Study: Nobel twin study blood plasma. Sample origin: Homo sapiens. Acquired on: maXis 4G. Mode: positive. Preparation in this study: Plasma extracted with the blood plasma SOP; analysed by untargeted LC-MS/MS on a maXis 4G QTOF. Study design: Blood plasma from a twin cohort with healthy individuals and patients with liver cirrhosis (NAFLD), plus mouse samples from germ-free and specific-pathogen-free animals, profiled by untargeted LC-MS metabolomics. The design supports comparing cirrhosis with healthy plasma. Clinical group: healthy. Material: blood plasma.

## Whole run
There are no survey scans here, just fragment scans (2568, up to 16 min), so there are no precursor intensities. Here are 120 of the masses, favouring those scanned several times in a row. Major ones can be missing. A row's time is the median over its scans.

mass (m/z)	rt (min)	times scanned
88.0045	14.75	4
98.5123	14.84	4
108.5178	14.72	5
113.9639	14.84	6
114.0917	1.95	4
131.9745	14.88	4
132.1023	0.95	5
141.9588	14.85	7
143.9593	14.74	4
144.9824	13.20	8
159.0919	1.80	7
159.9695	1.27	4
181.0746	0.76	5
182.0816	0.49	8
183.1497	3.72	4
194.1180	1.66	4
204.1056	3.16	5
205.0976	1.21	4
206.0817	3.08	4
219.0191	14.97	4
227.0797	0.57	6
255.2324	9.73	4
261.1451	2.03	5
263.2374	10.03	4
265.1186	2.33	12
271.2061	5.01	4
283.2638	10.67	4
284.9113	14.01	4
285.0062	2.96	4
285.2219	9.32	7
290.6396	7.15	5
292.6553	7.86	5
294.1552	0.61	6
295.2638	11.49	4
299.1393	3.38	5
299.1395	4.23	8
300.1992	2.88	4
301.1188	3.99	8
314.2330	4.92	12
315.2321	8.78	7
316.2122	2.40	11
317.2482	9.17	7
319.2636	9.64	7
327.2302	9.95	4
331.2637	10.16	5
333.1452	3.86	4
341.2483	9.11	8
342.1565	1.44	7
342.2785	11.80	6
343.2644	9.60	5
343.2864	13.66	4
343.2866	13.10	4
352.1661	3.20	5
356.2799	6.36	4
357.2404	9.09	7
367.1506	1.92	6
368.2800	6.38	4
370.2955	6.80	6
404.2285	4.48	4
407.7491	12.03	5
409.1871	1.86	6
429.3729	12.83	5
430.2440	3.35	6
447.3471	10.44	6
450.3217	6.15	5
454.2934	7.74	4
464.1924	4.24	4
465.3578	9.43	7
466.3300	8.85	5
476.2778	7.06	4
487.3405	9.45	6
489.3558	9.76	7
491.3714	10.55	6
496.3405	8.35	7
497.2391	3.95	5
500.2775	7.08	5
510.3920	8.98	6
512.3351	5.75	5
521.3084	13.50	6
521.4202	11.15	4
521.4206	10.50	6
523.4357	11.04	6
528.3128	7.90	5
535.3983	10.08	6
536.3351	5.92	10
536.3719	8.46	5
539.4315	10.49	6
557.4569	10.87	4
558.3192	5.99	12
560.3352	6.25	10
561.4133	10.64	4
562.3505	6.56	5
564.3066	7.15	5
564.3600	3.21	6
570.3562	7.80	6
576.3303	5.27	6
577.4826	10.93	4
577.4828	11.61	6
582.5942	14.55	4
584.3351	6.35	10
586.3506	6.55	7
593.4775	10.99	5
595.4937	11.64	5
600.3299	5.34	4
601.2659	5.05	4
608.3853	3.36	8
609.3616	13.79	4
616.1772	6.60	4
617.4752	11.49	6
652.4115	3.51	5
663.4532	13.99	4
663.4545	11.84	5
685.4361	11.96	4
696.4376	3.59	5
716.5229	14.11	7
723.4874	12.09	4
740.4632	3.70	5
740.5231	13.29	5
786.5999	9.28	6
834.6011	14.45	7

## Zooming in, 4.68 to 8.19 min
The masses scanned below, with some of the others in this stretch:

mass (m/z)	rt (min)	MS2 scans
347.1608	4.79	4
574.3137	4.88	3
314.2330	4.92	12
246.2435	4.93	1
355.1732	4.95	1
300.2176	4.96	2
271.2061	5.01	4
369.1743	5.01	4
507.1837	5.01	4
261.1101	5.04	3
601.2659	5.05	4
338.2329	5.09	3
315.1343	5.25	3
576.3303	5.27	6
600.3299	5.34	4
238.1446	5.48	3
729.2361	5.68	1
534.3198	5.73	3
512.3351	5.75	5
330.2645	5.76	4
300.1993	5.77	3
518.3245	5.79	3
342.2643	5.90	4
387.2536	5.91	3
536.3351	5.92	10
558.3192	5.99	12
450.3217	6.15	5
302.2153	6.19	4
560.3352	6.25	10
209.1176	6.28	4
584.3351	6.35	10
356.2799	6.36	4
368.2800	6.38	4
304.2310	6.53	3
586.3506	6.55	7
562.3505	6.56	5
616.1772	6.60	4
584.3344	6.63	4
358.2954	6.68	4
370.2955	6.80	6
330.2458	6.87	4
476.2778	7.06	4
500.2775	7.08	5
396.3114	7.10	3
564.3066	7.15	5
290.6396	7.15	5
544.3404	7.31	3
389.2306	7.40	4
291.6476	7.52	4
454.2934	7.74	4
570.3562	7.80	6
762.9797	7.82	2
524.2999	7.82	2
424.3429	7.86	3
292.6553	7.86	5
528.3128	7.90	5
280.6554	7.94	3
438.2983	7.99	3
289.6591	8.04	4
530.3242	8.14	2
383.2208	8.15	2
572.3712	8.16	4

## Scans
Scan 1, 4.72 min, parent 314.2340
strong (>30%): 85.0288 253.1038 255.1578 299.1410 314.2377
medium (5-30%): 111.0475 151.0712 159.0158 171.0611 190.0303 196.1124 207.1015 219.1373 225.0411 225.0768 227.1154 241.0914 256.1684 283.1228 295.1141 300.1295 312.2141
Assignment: Fragments with one fitting formula: 85.0288 C4H5O2+. No confident formula. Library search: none.

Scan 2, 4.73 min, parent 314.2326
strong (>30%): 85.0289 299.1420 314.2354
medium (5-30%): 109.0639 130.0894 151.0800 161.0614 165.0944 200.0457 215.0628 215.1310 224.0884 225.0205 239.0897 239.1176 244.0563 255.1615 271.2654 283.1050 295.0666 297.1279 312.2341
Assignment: Fragments with one fitting formula: 85.0289 C4H5O2+. No confident formula. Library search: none.

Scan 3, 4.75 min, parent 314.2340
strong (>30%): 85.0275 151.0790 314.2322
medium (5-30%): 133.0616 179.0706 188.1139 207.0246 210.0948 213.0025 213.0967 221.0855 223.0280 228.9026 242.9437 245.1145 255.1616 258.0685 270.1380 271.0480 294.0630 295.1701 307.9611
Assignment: Composition C17H32NO4+; not identified further. This scan alone may not settle the call. Some main peaks are unassigned, so the spectrum may be mixed.

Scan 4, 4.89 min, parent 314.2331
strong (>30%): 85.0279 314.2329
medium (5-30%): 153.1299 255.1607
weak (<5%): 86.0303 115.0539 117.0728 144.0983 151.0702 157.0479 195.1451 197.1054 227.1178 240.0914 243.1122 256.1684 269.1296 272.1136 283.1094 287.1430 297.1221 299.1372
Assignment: Composition C17H32NO4+; not identified further. (p = 0.98).
Fragment ions: 85.0279 C4H5O2+; 115.0539 C9H7+; 314.2329 C17H32NO4+ precursor

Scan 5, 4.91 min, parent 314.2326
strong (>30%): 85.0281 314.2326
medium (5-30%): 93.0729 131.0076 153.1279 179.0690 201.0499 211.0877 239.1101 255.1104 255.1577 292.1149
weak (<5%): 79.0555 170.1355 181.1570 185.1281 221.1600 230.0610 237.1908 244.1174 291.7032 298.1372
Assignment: Composition C17H32NO4+; not identified further.

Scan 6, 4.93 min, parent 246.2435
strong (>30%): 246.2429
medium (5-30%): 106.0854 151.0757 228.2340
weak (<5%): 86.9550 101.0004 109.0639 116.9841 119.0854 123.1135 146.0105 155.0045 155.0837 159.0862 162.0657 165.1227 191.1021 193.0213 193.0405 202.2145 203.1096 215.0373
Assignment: Tentative composition C14H32NO2+. This scan alone may not settle the call.

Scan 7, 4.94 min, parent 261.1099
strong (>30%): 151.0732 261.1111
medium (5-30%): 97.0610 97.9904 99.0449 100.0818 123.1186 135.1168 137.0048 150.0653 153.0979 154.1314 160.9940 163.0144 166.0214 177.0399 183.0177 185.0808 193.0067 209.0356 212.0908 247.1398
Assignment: Tentative composition C13H18NaO4+.

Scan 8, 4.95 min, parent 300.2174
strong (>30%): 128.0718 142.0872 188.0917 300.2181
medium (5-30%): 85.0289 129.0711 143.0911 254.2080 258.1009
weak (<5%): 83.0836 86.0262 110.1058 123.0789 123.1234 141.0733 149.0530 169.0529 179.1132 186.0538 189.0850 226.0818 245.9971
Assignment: Composition C16H30NO4+; not identified further. This scan alone may not settle the call. (p = 0.90).
Fragment ions: 85.0289 C4H5O2+; 128.0718 C6H10NO2+; 142.0872 C7H12NO2+; 188.0917 C8H14NO4+; 300.2181 C16H30NO4+ precursor

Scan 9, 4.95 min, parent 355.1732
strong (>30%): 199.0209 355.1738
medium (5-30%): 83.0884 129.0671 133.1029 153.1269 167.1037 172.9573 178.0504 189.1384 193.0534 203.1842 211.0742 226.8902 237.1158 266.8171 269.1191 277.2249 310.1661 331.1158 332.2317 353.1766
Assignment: Tentative composition C16H28NaO7+. Some main peaks are unassigned, so the spectrum may be mixed.

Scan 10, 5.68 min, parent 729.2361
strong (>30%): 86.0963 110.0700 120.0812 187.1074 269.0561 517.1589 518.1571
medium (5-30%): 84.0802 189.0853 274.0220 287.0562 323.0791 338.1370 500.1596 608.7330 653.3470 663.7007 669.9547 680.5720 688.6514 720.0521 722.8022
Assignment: Fragments with one fitting formula: 120.0812 C8H10N+, 86.0963 C5H12N+. Commonly read as 120.0812 (phenylalanine immonium), 86.0963 (leucine or isoleucine immonium), though other structures fit. No confident formula. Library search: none.

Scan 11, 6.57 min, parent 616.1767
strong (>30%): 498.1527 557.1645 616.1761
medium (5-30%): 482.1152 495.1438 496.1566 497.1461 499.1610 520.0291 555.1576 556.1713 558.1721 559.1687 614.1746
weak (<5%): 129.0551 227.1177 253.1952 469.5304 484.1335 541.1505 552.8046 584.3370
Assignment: Fragments with one fitting formula: 129.0551 C6H9O3+. No confident formula. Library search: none.

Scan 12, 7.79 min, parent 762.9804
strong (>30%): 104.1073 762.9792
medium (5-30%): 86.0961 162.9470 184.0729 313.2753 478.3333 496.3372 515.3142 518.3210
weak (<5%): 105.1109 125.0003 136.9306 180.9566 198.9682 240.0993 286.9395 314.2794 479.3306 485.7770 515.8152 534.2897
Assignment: Fragments with one fitting formula: 104.1073 C5H14NO+, 86.0961 C5H12N+. Commonly read as 104.1073 (choline), though other structures fit. No confident formula. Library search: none.

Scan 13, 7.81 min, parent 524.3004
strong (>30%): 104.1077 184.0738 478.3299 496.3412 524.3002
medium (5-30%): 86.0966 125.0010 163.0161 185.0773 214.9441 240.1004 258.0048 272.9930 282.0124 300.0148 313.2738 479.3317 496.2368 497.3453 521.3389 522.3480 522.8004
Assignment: Likely formula C24H46NO9P ([M+H]+, ion C24H47NO9P+). This scan alone may not settle the call. (p = 0.73).
Fragment ions: 86.0966 C5H12N+; 104.1077 C5H14NO+; 125.0010 C2H6O4P+; 163.0161 C5H8O4P+; 184.0738 C5H15NO4P+; 240.1004 C8H19NO5P+; 313.2738 C19H37O3+; 524.3002 C24H47NO9P+ precursor
Possible structures for C24H46NO9P [M+H]+ (probability): C=C(C)C(=O)OCCCCCCCCCCCC(=O)OCC(O)COP(=O)([O-])OCC[N+](C)(C)C: 27%; something else: 73%

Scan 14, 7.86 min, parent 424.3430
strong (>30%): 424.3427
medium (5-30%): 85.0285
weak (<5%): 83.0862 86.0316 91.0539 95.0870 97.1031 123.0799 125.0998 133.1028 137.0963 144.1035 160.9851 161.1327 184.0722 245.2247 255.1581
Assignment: Composition C25H46NO4+; not identified further. This scan alone may not settle the call. (p = 0.97).
Fragment ions: 83.0862 C6H11+; 85.0285 C4H5O2+; 91.0539 C7H7+; 424.3427 C25H46NO4+ precursor

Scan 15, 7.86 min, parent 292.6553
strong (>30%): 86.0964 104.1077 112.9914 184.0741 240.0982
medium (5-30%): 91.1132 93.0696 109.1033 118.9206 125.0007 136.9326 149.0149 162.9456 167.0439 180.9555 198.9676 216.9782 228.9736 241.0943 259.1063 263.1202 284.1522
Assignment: Fragments with one fitting formula: 86.0964 C5H12N+. No confident formula. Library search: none.

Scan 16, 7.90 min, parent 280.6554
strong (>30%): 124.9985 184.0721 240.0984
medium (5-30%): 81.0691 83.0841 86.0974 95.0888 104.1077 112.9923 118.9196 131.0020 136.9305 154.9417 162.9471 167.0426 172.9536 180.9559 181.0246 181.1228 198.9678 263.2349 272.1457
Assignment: Likely inorganic or metal-containing ion. This scan alone may not settle the call. (p = 0.78)

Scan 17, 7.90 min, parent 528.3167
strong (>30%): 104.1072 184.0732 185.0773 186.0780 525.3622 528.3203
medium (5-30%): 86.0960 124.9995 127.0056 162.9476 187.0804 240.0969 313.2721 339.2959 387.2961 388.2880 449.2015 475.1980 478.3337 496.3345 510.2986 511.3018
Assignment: Fragments with one fitting formula: 104.1072 C5H14NO+, 86.0960 C5H12N+. Commonly read as 104.1072 (choline), though other structures fit. No confident formula. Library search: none.

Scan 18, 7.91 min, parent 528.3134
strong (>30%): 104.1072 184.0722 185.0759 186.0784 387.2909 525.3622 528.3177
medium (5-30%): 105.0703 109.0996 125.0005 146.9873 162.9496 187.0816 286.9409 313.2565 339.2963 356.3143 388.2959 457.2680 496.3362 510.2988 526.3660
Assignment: Fragments with one fitting formula: 105.0703 C8H9+, 104.1072 C5H14NO+. Commonly read as 104.1072 (choline), though other structures fit. No confident formula. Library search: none.

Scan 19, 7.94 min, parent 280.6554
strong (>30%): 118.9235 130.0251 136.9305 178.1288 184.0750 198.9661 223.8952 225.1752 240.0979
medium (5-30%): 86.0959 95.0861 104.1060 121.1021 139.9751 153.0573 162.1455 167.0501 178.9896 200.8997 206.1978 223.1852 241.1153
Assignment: Likely inorganic or metal-containing ion. This scan alone may not settle the call. (p = 0.78)

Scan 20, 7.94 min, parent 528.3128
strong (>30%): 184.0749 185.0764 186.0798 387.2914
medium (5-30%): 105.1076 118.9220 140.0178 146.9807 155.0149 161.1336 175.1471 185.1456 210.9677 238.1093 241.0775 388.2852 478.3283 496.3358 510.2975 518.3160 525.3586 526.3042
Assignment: No confident formula. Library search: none.

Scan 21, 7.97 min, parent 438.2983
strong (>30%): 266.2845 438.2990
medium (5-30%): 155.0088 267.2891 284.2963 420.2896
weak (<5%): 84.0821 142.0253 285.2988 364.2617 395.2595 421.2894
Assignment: Tentatively the lipid LPE O-16:1 (C21H44NO6P, [M+H]+). This scan alone may not settle the call. (p = 0.54).
Fragment ions: 266.2845 C18H36N+; 284.2963 C18H38NO+; 364.2617 C18H39NO4P+; 420.2896 C21H43NO5P+; 438.2990 C21H45NO6P+ precursor

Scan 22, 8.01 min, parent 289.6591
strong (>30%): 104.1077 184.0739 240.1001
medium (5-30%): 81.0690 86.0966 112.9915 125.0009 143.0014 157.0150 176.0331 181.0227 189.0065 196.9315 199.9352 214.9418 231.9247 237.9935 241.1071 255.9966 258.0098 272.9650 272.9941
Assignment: Fragments with one fitting formula: 86.0966 C5H12N+. No confident formula. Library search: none.

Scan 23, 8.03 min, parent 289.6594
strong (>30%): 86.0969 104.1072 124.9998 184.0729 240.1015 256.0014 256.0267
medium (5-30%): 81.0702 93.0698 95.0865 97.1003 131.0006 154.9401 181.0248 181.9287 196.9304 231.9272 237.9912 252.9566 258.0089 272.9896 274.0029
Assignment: Fragments with one fitting formula: 86.0969 C5H12N+, 81.0702 C6H9+. No confident formula. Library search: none.

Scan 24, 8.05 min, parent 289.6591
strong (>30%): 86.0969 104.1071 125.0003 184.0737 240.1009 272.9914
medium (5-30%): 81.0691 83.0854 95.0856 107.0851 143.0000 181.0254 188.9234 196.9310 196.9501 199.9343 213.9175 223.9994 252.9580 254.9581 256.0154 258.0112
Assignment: Fragments with one fitting formula: 86.0969 C5H12N+, 83.0854 C6H11+. No confident formula. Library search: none.

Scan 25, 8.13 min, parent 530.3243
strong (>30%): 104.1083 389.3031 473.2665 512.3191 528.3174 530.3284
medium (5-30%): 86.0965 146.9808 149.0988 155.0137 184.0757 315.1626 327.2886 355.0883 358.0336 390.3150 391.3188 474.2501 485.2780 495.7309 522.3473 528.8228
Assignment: Fragments with one fitting formula: 86.0965 C5H12N+. No confident formula. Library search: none.

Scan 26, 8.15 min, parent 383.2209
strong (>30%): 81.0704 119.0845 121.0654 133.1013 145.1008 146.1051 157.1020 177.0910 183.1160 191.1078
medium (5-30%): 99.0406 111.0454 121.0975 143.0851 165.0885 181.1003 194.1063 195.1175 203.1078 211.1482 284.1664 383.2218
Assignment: Fragments with one fitting formula: 157.1020 C12H13+, 145.1008 C11H13+, 143.0851 C11H11+, 133.1013 C10H13+, 121.0975 C4H13N2O2+, 121.0654 C8H9O+, 81.0704 C6H9+. No confident formula. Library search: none.

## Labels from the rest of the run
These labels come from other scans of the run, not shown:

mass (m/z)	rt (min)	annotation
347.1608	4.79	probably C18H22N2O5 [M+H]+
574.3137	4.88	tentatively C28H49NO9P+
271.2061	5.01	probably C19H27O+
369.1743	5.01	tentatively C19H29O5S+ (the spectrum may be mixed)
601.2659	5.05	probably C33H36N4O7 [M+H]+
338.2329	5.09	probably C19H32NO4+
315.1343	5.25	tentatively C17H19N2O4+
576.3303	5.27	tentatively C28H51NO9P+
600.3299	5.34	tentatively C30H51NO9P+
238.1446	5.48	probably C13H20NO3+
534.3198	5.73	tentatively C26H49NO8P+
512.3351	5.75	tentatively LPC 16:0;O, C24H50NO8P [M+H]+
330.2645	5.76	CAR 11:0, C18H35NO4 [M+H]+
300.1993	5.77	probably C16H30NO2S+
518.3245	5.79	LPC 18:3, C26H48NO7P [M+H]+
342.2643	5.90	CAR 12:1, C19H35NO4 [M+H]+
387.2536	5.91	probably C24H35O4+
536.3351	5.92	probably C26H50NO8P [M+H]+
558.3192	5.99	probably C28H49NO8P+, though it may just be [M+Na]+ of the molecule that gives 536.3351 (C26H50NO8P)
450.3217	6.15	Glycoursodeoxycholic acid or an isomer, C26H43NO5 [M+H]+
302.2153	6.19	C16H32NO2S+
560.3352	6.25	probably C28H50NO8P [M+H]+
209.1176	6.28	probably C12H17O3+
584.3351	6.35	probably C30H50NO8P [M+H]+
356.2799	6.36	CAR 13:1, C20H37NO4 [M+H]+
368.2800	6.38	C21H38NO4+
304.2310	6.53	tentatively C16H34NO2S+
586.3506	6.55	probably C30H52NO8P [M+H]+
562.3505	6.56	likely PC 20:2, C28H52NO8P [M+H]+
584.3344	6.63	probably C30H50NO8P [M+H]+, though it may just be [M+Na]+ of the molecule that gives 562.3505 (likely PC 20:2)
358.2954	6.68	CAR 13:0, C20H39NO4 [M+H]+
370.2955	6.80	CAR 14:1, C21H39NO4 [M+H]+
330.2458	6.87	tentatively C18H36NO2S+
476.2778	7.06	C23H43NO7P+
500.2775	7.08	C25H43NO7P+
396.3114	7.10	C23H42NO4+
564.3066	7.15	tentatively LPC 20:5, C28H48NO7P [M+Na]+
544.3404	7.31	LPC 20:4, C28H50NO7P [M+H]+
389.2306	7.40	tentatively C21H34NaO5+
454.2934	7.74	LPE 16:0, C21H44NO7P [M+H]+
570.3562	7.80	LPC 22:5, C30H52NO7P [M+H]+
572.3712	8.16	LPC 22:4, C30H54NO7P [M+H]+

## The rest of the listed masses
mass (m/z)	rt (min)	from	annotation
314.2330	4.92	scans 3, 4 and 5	probably C17H32NO4+ (the spectrum may be mixed)
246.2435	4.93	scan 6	tentatively C14H32NO2+
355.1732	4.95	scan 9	tentatively C16H28NaO7+ (the spectrum may be mixed)
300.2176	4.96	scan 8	probably C16H30NO4+
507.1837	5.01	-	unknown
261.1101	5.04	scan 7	tentatively C13H18NaO4+
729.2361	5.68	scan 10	unknown
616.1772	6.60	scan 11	unknown
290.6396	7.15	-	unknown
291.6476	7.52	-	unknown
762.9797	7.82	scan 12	unknown
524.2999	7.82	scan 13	probably C24H46NO9P [M+H]+
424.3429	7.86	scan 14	probably C25H46NO4+
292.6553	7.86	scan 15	unknown
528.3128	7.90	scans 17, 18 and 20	unknown
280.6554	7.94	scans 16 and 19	probably an inorganic or metal-containing ion
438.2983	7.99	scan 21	tentatively LPE O-16:1, C21H44NO6P [M+H]+
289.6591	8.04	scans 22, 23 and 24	unknown
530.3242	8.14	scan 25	unknown
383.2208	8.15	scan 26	unknown